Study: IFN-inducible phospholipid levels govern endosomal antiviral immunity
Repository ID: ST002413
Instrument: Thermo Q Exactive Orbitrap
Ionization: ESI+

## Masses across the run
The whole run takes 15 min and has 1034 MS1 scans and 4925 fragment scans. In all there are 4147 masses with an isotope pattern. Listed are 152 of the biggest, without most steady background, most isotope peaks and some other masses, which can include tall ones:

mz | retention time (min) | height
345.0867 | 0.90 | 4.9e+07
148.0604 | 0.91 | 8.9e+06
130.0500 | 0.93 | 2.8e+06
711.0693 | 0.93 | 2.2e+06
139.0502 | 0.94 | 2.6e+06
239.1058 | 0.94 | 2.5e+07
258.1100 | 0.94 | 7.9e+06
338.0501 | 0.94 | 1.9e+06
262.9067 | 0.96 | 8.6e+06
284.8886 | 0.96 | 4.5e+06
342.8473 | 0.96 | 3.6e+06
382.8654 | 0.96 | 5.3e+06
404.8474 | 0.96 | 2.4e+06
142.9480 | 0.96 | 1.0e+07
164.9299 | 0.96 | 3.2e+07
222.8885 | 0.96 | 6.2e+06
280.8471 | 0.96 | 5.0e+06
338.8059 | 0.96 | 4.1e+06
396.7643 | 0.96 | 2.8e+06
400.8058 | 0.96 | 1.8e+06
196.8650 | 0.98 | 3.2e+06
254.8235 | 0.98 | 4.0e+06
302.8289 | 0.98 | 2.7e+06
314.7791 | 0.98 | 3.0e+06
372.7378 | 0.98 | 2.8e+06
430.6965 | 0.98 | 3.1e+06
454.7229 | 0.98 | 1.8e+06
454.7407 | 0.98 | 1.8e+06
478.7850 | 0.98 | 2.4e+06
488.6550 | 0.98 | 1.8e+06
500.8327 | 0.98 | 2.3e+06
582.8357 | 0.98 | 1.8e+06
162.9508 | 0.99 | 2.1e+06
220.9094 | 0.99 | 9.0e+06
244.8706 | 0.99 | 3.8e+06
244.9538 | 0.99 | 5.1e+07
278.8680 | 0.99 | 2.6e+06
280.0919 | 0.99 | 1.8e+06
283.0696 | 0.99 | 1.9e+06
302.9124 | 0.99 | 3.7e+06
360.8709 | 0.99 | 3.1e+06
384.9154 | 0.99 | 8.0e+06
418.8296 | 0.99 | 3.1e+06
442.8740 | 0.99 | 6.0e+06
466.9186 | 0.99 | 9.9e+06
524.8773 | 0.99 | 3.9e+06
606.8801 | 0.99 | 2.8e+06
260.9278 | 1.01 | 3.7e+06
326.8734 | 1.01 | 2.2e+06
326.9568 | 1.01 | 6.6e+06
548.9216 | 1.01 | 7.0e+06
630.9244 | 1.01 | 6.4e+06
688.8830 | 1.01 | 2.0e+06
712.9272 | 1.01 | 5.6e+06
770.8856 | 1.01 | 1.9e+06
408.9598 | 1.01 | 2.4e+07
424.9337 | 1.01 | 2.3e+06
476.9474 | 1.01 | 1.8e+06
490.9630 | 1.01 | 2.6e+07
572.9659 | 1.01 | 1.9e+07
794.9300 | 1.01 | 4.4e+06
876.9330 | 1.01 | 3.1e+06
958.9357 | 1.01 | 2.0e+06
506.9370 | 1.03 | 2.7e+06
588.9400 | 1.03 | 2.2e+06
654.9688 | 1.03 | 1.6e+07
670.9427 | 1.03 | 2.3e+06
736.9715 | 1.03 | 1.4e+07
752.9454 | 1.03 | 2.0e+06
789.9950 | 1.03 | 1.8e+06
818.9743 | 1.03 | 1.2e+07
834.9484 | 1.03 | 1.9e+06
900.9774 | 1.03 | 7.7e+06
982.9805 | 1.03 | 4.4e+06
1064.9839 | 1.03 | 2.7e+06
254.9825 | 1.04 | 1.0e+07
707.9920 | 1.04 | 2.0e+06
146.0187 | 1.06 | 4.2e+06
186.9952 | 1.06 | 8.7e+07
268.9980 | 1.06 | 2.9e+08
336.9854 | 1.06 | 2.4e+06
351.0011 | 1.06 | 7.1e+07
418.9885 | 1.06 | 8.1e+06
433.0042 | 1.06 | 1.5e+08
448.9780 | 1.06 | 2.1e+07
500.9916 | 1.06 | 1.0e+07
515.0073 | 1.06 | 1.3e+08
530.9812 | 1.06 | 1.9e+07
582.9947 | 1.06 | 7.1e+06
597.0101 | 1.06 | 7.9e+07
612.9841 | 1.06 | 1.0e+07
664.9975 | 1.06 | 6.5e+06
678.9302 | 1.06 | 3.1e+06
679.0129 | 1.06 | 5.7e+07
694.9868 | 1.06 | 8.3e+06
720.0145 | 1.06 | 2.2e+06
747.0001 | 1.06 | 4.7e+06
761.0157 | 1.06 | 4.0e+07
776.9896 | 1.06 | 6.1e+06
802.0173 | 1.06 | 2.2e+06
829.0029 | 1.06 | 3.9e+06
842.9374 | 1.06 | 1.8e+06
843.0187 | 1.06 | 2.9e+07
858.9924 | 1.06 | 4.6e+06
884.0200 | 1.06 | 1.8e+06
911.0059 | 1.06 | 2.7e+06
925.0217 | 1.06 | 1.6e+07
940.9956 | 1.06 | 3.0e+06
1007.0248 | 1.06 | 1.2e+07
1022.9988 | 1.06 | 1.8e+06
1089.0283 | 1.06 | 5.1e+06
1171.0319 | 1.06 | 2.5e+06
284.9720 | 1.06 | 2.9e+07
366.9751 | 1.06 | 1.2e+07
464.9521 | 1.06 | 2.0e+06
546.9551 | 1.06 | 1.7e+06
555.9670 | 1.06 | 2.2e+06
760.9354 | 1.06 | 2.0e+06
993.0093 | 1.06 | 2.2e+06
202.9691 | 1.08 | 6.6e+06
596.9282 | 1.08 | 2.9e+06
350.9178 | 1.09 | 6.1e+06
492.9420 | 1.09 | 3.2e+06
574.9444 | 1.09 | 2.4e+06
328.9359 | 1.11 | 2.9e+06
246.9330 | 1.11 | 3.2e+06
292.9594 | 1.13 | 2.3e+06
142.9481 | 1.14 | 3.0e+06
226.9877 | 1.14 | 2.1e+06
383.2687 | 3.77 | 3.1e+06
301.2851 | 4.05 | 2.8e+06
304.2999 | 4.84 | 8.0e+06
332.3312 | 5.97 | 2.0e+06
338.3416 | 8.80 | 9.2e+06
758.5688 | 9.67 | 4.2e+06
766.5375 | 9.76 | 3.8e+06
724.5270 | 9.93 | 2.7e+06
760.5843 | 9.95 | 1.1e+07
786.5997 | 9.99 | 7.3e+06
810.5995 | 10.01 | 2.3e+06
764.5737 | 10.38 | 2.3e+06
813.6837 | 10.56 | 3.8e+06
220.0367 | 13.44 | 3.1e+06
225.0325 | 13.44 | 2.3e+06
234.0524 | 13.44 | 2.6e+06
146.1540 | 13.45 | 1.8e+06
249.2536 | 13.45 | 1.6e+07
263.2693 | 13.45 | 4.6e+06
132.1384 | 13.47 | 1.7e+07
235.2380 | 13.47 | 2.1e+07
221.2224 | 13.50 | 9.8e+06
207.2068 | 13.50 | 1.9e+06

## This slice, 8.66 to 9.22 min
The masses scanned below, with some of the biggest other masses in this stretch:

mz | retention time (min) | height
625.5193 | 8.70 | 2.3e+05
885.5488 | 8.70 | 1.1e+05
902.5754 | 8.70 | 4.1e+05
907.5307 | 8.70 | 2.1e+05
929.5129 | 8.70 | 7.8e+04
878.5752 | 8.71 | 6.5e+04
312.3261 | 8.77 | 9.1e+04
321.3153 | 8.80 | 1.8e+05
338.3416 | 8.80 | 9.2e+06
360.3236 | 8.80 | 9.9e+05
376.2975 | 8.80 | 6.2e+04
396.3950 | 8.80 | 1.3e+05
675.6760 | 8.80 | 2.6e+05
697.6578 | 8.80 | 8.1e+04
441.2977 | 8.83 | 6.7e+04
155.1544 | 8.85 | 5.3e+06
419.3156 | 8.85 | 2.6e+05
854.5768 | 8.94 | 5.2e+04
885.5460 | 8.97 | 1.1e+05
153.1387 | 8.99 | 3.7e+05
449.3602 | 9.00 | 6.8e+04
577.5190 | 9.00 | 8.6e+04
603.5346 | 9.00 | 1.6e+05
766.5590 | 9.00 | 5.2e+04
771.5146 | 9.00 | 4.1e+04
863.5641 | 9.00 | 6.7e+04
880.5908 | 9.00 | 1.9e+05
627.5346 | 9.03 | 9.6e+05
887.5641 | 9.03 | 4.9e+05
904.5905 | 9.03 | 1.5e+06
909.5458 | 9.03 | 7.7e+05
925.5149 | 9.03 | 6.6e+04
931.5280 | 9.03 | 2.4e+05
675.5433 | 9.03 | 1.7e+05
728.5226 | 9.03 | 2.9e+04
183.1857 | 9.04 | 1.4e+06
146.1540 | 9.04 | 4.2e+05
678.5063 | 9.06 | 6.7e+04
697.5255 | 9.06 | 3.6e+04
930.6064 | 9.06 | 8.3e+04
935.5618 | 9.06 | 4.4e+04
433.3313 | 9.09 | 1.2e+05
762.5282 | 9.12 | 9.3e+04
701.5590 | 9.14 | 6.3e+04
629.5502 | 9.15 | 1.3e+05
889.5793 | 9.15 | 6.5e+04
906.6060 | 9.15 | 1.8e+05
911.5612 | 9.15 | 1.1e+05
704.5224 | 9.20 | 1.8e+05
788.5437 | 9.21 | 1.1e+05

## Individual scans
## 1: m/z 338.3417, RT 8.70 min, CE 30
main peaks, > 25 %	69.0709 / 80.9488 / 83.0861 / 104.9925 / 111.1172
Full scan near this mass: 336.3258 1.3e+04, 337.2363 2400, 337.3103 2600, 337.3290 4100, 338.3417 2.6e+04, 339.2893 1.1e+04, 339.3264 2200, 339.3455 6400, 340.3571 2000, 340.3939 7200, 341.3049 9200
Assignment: Ion formula C22H44NO+; adduct and structure open.
Peak formulas, by exact mass: 111.1172 C8H15+; 83.0861 C6H11+; 69.0709 C5H9+

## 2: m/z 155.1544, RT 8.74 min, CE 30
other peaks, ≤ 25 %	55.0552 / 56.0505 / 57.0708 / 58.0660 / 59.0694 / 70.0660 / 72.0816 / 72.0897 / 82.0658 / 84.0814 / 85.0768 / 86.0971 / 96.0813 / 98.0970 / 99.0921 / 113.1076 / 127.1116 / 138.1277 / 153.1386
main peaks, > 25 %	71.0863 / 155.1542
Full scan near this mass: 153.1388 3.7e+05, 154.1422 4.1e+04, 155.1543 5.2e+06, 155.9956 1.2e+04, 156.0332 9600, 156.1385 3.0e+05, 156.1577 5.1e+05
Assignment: Ion formula C9H19N2+; adduct and structure open.
Peak formulas, by exact mass: 155.1542 C9H19N2+ (precursor); 138.1277 C9H16N+ loss of NH3; 98.0970 C6H12N+ loss of C3H7N; 96.0813 C6H10N+ loss of C3H9N; 86.0971 C5H12N+ loss of C4H7N; 84.0814 C5H10N+ loss of C4H9N; 72.0816 C4H10N+ loss of C5H9N; 71.0863 C5H11+ loss of C4H8N2; 70.0660 C4H8N+ loss of C5H11N; 58.0660 C3H8N+ loss of C6H11N; 57.0708 C4H9+ loss of C5H10N2

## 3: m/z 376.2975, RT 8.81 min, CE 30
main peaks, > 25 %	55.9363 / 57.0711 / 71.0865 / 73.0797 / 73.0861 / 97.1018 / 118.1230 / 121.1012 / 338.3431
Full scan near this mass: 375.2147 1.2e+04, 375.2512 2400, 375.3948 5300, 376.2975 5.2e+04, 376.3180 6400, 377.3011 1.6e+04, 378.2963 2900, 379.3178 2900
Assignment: Appears at about the same time as scan 1, and the two masses fit one molecule, C22H43NO, as [M+H]+ there and [M+K]+ here. That would make the ion C22H43KNO+.
Peak formulas, by exact mass: 121.1012 C9H13+; 118.1230 C6H16NO+; 97.1018 C7H13+; 71.0865 C5H11+; 57.0711 C4H9+

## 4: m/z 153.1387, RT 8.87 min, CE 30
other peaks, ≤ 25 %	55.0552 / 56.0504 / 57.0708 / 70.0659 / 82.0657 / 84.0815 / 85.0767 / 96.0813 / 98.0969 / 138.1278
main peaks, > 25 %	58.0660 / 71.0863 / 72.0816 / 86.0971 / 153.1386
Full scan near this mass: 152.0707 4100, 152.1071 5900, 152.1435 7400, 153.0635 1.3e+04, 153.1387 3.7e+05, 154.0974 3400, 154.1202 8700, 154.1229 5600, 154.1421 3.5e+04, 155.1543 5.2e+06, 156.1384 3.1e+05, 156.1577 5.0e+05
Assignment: Ion formula C9H17N2+; adduct and structure open.
Peak formulas, by exact mass: 153.1386 C9H17N2+ (precursor); 98.0969 C6H12N+ loss of C3H5N; 96.0813 C6H10N+ loss of C3H7N; 86.0971 C5H12N+ loss of C4H5N; 84.0815 C5H10N+ loss of C4H7N; 82.0657 C5H8N+ loss of C4H9N; 72.0816 C4H10N+ loss of C5H7N; 71.0863 C5H11+ loss of C4H6N2; 70.0659 C4H8N+ loss of C5H9N; 58.0660 C3H8N+ loss of C6H9N; 57.0708 C4H9+ loss of C5H8N2

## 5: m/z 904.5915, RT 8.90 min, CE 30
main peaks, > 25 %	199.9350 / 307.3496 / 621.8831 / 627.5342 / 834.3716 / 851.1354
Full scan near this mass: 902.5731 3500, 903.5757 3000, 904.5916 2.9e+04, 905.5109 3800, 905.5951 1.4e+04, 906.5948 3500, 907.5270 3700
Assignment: phosphatidylinositol; PI 38:4; C47H83O13P; [M+NH4]+.

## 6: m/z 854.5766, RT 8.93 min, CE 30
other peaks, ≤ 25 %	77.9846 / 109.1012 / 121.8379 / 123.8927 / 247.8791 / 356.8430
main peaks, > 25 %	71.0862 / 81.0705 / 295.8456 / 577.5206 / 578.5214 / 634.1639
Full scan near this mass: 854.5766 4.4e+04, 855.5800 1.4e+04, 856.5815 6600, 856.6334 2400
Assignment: Fragments are those of a phosphatidylinositol. Mass fits PI 34:1, C43H81O13P, as [M+NH4]+. Sum composition; the individual chains are not resolved.
Peak formulas, by exact mass: 577.5206 C37H69O4+; 109.1012 C8H13+; 81.0705 C6H9+; 71.0862 C5H11+

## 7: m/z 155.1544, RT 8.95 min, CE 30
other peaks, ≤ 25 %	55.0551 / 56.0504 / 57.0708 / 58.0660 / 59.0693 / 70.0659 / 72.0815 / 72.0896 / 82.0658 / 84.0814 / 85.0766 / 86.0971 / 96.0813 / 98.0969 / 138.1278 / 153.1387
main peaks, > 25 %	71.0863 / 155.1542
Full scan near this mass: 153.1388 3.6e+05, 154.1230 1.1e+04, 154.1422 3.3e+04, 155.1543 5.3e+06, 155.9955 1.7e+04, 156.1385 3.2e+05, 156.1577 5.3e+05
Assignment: Ion formula C9H19N2+; adduct and structure open.
Peak formulas, by exact mass: 155.1542 C9H19N2+ (precursor); 138.1278 C9H16N+ loss of NH3; 98.0969 C6H12N+ loss of C3H7N; 96.0813 C6H10N+ loss of C3H9N; 86.0971 C5H12N+ loss of C4H7N; 84.0814 C5H10N+ loss of C4H9N; 72.0815 C4H10N+ loss of C5H9N; 71.0863 C5H11+ loss of C4H8N2; 70.0659 C4H8N+ loss of C5H11N; 58.0660 C3H8N+ loss of C6H11N; 57.0708 C4H9+ loss of C5H10N2

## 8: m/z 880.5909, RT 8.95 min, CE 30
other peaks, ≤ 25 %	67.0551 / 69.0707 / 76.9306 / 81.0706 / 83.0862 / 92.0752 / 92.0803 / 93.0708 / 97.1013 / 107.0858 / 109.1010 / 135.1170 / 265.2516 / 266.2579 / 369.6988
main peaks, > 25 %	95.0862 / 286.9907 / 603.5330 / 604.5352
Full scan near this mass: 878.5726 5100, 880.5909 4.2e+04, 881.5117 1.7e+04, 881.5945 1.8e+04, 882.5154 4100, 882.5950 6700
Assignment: Ion formula C45H87NO13P+; adduct and structure open. Likely class: Glycerophospholipids.
Peak formulas, by exact mass: 135.1170 C10H15+; 109.1010 C8H13+; 107.0858 C8H11+; 97.1013 C7H13+; 95.0862 C7H11+; 93.0708 C7H9+; 83.0862 C6H11+; 81.0706 C6H9+; 69.0707 C5H9+; 67.0551 C5H7+

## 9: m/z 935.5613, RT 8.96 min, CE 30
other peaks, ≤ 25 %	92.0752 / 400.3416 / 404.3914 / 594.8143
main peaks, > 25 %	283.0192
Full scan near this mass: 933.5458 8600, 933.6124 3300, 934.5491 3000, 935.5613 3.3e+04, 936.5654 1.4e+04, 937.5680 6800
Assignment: Probably PI 40:5, C49H85O13P, as [M+Na]+.
Peak formulas, by exact mass: 283.0192 C6H13NaO9P+

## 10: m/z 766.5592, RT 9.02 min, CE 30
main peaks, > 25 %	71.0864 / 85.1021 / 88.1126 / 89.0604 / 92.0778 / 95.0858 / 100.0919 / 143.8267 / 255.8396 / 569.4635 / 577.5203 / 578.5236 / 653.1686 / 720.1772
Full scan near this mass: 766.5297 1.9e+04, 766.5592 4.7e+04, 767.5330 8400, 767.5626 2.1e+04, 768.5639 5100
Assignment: Tentative composition C40H81NO10P+.

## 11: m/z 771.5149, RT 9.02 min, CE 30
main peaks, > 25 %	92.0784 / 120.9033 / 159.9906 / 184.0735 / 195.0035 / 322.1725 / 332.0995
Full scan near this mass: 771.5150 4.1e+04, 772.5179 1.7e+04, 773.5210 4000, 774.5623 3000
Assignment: C40H77NaO10P+; most likely C40H77O10P as [M+Na]+. No structure assigned. Likely class: Glycerophospholipids. A better scan would help confirm this.
Peak formulas, by exact mass: 195.0035 C3H9NaO6P+

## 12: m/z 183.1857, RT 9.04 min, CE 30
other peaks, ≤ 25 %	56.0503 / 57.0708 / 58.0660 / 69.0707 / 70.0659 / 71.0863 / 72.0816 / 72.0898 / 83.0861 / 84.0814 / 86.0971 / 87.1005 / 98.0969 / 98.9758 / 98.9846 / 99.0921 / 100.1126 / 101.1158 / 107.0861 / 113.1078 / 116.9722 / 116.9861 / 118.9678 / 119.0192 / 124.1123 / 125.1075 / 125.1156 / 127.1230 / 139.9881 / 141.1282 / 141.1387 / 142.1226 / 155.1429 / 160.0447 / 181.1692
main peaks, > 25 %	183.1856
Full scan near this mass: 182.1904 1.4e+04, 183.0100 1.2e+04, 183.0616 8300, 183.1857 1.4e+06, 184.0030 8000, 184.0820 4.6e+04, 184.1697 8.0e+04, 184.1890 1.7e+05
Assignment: Ion formula C11H23N2+; adduct and structure open.
Peak formulas, by exact mass: 183.1856 C11H23N2+ (precursor); 141.1387 C8H17N2+ loss of C3H6; 127.1230 C7H15N2+ loss of C4H8; 125.1075 C7H13N2+ loss of C4H10; 124.1123 C8H14N+ loss of C3H9N; 113.1078 C6H13N2+ loss of C5H10; 100.1126 C6H14N+ loss of C5H9N; 99.0921 C5H11N2+ loss of C6H12; 98.0969 C6H12N+ loss of C5H11N; 86.0971 C5H12N+ loss of C6H11N; 84.0814 C5H10N+ loss of C6H13N; 83.0861 C6H11+; 72.0816 C4H10N+; 71.0863 C5H11+; 69.0707 C5H9+; 58.0660 C3H8N+; 57.0708 C4H9+; 56.0503 C3H6N+

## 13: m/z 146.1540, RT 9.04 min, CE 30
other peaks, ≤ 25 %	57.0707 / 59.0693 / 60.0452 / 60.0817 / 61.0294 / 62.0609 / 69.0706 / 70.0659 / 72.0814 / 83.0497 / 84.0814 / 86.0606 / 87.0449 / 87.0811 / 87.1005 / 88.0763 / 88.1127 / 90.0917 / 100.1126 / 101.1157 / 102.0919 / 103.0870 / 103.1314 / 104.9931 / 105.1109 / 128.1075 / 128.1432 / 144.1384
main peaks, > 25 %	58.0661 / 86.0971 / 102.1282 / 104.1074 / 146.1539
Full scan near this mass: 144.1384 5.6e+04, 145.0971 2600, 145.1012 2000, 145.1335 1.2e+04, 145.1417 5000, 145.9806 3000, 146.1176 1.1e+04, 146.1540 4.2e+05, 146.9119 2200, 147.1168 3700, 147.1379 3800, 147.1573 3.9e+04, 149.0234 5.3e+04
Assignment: Ion formula C8H20NO+; adduct and structure open. Likely class: Organonitrogen compounds.
Peak formulas, by exact mass: 146.1539 C8H20NO+ (precursor); 104.1074 C5H14NO+ loss of C3H6; 102.1282 C6H16N+ loss of C2H4O; 102.0919 C5H12NO+ loss of C3H8; 100.1126 C6H14N+ loss of C2H6O; 88.1127 C5H14N+ loss of C3H6O; 88.0763 C4H10NO+ loss of C4H10; 87.0811 C5H11O+ loss of C3H9N; 86.0971 C5H12N+ loss of C3H8O; 69.0706 C5H9+; 62.0609 C2H8NO+ loss of C6H12; 60.0817 C3H10N+ loss of C5H10O; 58.0661 C3H8N+ loss of C5H12O

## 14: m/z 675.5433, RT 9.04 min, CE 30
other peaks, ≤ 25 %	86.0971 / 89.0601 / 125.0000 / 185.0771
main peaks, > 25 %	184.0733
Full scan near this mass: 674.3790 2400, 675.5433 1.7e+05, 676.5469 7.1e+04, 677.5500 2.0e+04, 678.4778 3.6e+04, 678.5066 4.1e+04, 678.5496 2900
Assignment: [M+H]+ of SM 32:1;O2, C37H75N2O6P (rule-based lipid annotation). Only the total of carbons and double bonds is known.
Peak formulas, by exact mass: 184.0733 C5H15NO4P+; 86.0971 C5H12N+

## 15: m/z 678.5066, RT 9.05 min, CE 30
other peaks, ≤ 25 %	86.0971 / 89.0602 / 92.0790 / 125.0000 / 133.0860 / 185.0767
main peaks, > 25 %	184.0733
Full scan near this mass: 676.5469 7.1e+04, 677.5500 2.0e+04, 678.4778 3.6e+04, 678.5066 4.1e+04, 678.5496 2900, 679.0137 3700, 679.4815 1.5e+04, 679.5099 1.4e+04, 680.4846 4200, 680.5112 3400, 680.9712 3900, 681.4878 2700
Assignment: C36H73NO8P+; most likely C36H72NO8P as [M+H]+. No structure assigned. Likely class: Glycerophospholipids.
Peak formulas, by exact mass: 184.0733 C5H15NO4P+; 86.0971 C5H12N+

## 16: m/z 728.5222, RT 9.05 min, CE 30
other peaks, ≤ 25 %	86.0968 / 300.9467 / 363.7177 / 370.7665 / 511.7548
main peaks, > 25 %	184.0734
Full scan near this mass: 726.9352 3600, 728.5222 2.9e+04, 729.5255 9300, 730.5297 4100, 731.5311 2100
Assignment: phosphatidylcholine; PC 32:3; C40H74NO8P; [M+H]+. Only the total of carbons and double bonds is known.
Peak formulas, by exact mass: 184.0734 C5H15NO4P+; 86.0968 C5H12N+

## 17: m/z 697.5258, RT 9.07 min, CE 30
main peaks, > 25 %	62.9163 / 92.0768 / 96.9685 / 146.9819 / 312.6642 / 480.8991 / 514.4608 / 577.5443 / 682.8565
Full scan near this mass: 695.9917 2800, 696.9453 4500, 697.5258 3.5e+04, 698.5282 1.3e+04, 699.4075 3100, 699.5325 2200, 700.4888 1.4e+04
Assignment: Appears at about the same time as scan 14, and the two masses fit one molecule, C37H75N2O6P, as [M+H]+ there and [M+Na]+ here. Tentatively the lipid SM 32:1;O2 (C37H75N2O6P, [M+Na]+). Some main peaks are unassigned, so the spectrum may be mixed.

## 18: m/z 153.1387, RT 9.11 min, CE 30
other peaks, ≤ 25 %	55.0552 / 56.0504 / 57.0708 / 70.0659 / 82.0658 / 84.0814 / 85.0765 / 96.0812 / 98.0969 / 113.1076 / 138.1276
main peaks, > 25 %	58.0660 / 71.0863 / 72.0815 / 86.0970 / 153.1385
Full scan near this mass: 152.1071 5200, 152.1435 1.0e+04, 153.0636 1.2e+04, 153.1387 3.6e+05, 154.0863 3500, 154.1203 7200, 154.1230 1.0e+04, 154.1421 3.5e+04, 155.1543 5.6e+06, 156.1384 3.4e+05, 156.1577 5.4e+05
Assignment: Ion formula C9H17N2+; adduct and structure open.
Peak formulas, by exact mass: 153.1385 C9H17N2+ (precursor); 98.0969 C6H12N+ loss of C3H5N; 96.0812 C6H10N+ loss of C3H7N; 86.0970 C5H12N+ loss of C4H5N; 84.0814 C5H10N+ loss of C4H7N; 82.0658 C5H8N+ loss of C4H9N; 72.0815 C4H10N+ loss of C5H7N; 71.0863 C5H11+ loss of C4H6N2; 70.0659 C4H8N+ loss of C5H9N; 58.0660 C3H8N+ loss of C6H9N; 57.0708 C4H9+ loss of C5H8N2

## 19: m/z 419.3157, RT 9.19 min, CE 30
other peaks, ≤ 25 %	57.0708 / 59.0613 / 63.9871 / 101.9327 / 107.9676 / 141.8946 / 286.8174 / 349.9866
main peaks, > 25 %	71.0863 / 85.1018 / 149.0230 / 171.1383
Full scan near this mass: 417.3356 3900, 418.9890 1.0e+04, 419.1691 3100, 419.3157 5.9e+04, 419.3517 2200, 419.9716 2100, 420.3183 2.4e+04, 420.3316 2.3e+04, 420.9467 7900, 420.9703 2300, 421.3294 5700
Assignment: C26H43O4+; most likely C26H42O4 as [M+H]+. No structure assigned. Likely class: Benzene and substituted derivatives.
Ranked candidates for C26H42O4 [M+H]+: Maxacalcitol, C=C1C(=CC=C2CCCC3(C)C2CCC3C(C)OCCC(C)(C)O)CC(O)CC1O 0.43; Diisononyl phthalate, CC(C)CCCCCCOC(=O)c1ccccc1C(=O)OCCCCCCC(C)C 0.13; Octyl decyl phthalate, CCCCCCCCCCOC(=O)c1ccccc1C(=O)OCCCCCCCC 0.05; Dinonyl phthalate, CCCCCCCCCOC(=O)c1ccccc1C(=O)OCCCCCCCCC 0.04; other 0.35
Peak formulas, by exact mass: 171.1383 C10H19O2+; 149.0230 C8H5O3+; 85.1018 C6H13+; 71.0863 C5H11+; 57.0708 C4H9+

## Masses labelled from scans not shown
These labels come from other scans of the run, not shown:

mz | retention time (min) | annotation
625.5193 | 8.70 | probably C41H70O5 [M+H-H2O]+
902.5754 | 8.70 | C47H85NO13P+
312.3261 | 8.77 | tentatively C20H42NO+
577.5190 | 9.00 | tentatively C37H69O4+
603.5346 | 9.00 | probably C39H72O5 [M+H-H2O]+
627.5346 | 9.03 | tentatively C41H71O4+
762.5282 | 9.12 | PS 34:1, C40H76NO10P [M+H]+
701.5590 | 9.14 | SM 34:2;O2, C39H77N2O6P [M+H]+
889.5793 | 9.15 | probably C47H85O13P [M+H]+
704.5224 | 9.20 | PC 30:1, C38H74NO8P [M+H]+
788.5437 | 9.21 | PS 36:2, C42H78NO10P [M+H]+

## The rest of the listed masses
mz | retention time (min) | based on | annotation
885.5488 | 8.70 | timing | probably [M+H]+ of the molecule that gives 902.5754 (C47H81O13P)
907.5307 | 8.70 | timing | probably [M+Na]+ of the molecule that gives 902.5754 (C47H81O13P)
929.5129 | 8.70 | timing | probably [M+2Na-H]+ of the molecule that gives 902.5754 (C47H81O13P)
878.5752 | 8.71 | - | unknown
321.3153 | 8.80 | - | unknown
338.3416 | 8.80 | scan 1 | C22H44NO+, which with 360.3236, 376.2975, 675.6760 and 697.6578 fits [M+H]+ of C22H43NO
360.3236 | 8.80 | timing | probably [M+Na]+ of the molecule that gives 338.3416 (C22H43NO)
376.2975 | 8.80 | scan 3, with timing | probably [M+K]+ of the molecule that gives 338.3416 (C22H43NO)
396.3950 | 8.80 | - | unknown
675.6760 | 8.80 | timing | probably [2M+H]+ of the molecule that gives 338.3416 (C22H43NO)
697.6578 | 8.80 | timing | probably [2M+Na]+ of the molecule that gives 338.3416 (C22H43NO)
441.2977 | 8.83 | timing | probably [M+Na]+ of the molecule that gives 419.3156 (C26H42O4)
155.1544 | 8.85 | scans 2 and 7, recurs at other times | C9H19N2+ (perhaps background, or a peak's tail)
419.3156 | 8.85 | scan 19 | probably C26H42O4 [M+H]+
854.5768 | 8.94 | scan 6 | PI 34:1, C43H81O13P [M+NH4]+
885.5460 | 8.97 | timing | probably [M+Na]+ of the molecule that gives 880.5908 (C45H83O13P)
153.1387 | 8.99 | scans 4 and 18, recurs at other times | C9H17N2+ (perhaps background, or a peak's tail)
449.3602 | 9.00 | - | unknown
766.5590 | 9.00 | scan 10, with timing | probably [M+NH4]+ of the molecule that gives 771.5146 (C40H77O10P)
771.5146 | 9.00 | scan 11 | probably C40H77O10P [M+Na]+
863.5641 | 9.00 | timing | probably [M+H]+ of the molecule that gives 880.5908 (C45H83O13P)
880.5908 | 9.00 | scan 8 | C45H87NO13P+, which with 863.5641 and 885.5460 fits [M+NH4]+ of C45H83O13P
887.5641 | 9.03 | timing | probably [M+H]+ of the molecule that gives 904.5905 (PI 38:4)
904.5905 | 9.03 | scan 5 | PI 38:4, C47H83O13P [M+NH4]+
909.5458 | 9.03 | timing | probably [M+Na]+ of the molecule that gives 904.5905 (PI 38:4)
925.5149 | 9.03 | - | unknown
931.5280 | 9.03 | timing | probably [M+2Na-H]+ of the molecule that gives 904.5905 (PI 38:4)
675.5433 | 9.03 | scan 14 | SM 32:1;O2, C37H75N2O6P [M+H]+
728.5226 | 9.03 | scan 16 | PC 32:3, C40H74NO8P [M+H]+
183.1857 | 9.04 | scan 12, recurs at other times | C11H23N2+ (perhaps background, or a peak's tail)
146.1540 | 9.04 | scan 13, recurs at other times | C8H20NO+ (perhaps background, or a peak's tail)
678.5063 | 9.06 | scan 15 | probably C36H72NO8P [M+H]+
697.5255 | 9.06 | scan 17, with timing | probably [M+Na]+ of the molecule that gives 675.5433 (SM 32:1;O2)
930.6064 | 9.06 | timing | probably [M+NH4]+ of the molecule that gives 935.5618 (likely PI 40:5)
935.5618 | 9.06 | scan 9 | likely PI 40:5, C49H85O13P [M+Na]+
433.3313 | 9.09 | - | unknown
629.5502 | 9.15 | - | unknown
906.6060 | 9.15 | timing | probably [M+NH4]+ of the molecule that gives 889.5793 (C47H85O13P)
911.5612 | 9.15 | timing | probably [M+Na]+ of the molecule that gives 889.5793 (C47H85O13P)

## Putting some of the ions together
- At 8.70 min, 4 masses probably come from one molecule, C47H81O13P: 902.5754 [M+NH4]+, 885.5488 [M+H]+, 907.5307 [M+Na]+ and 929.5129 [M+2Na-H]+.
- At 8.80 min, 5 masses probably come from one molecule, C22H43NO: 338.3416 [M+H]+, 360.3236 [M+Na]+, 376.2975 [M+K]+, 675.6760 [2M+H]+ and 697.6578 [2M+Na]+.
- At 8.85 min, 2 masses probably come from one molecule, C26H42O4: 419.3156 [M+H]+ and 441.2977 [M+Na]+.
- At 9.00 min, 2 masses probably come from one molecule, C40H77O10P: 771.5146 [M+Na]+ and 766.5590 [M+NH4]+.
- At 9.00 min, 3 masses probably come from one molecule, C45H83O13P: 880.5908 [M+NH4]+, 863.5641 [M+H]+ and 885.5460 [M+Na]+.
- At 9.03 min, 4 masses probably come from one molecule, PI 38:4 (C47H83O13P): 904.5905 [M+NH4]+, 887.5641 [M+H]+, 909.5458 [M+Na]+ and 931.5280 [M+2Na-H]+.
- At 9.03 min, 2 masses probably come from one molecule, SM 32:1;O2 (C37H75N2O6P): 675.5433 [M+H]+ and 697.5255 [M+Na]+.
- At 9.06 min, 2 masses probably come from one molecule, likely PI 40:5 (C49H85O13P): 935.5618 [M+Na]+ and 930.6064 [M+NH4]+.
- At 9.15 min, 3 masses probably come from one molecule, C47H85O13P: 889.5793 [M+H]+, 911.5612 [M+Na]+ and 906.6060 [M+NH4]+.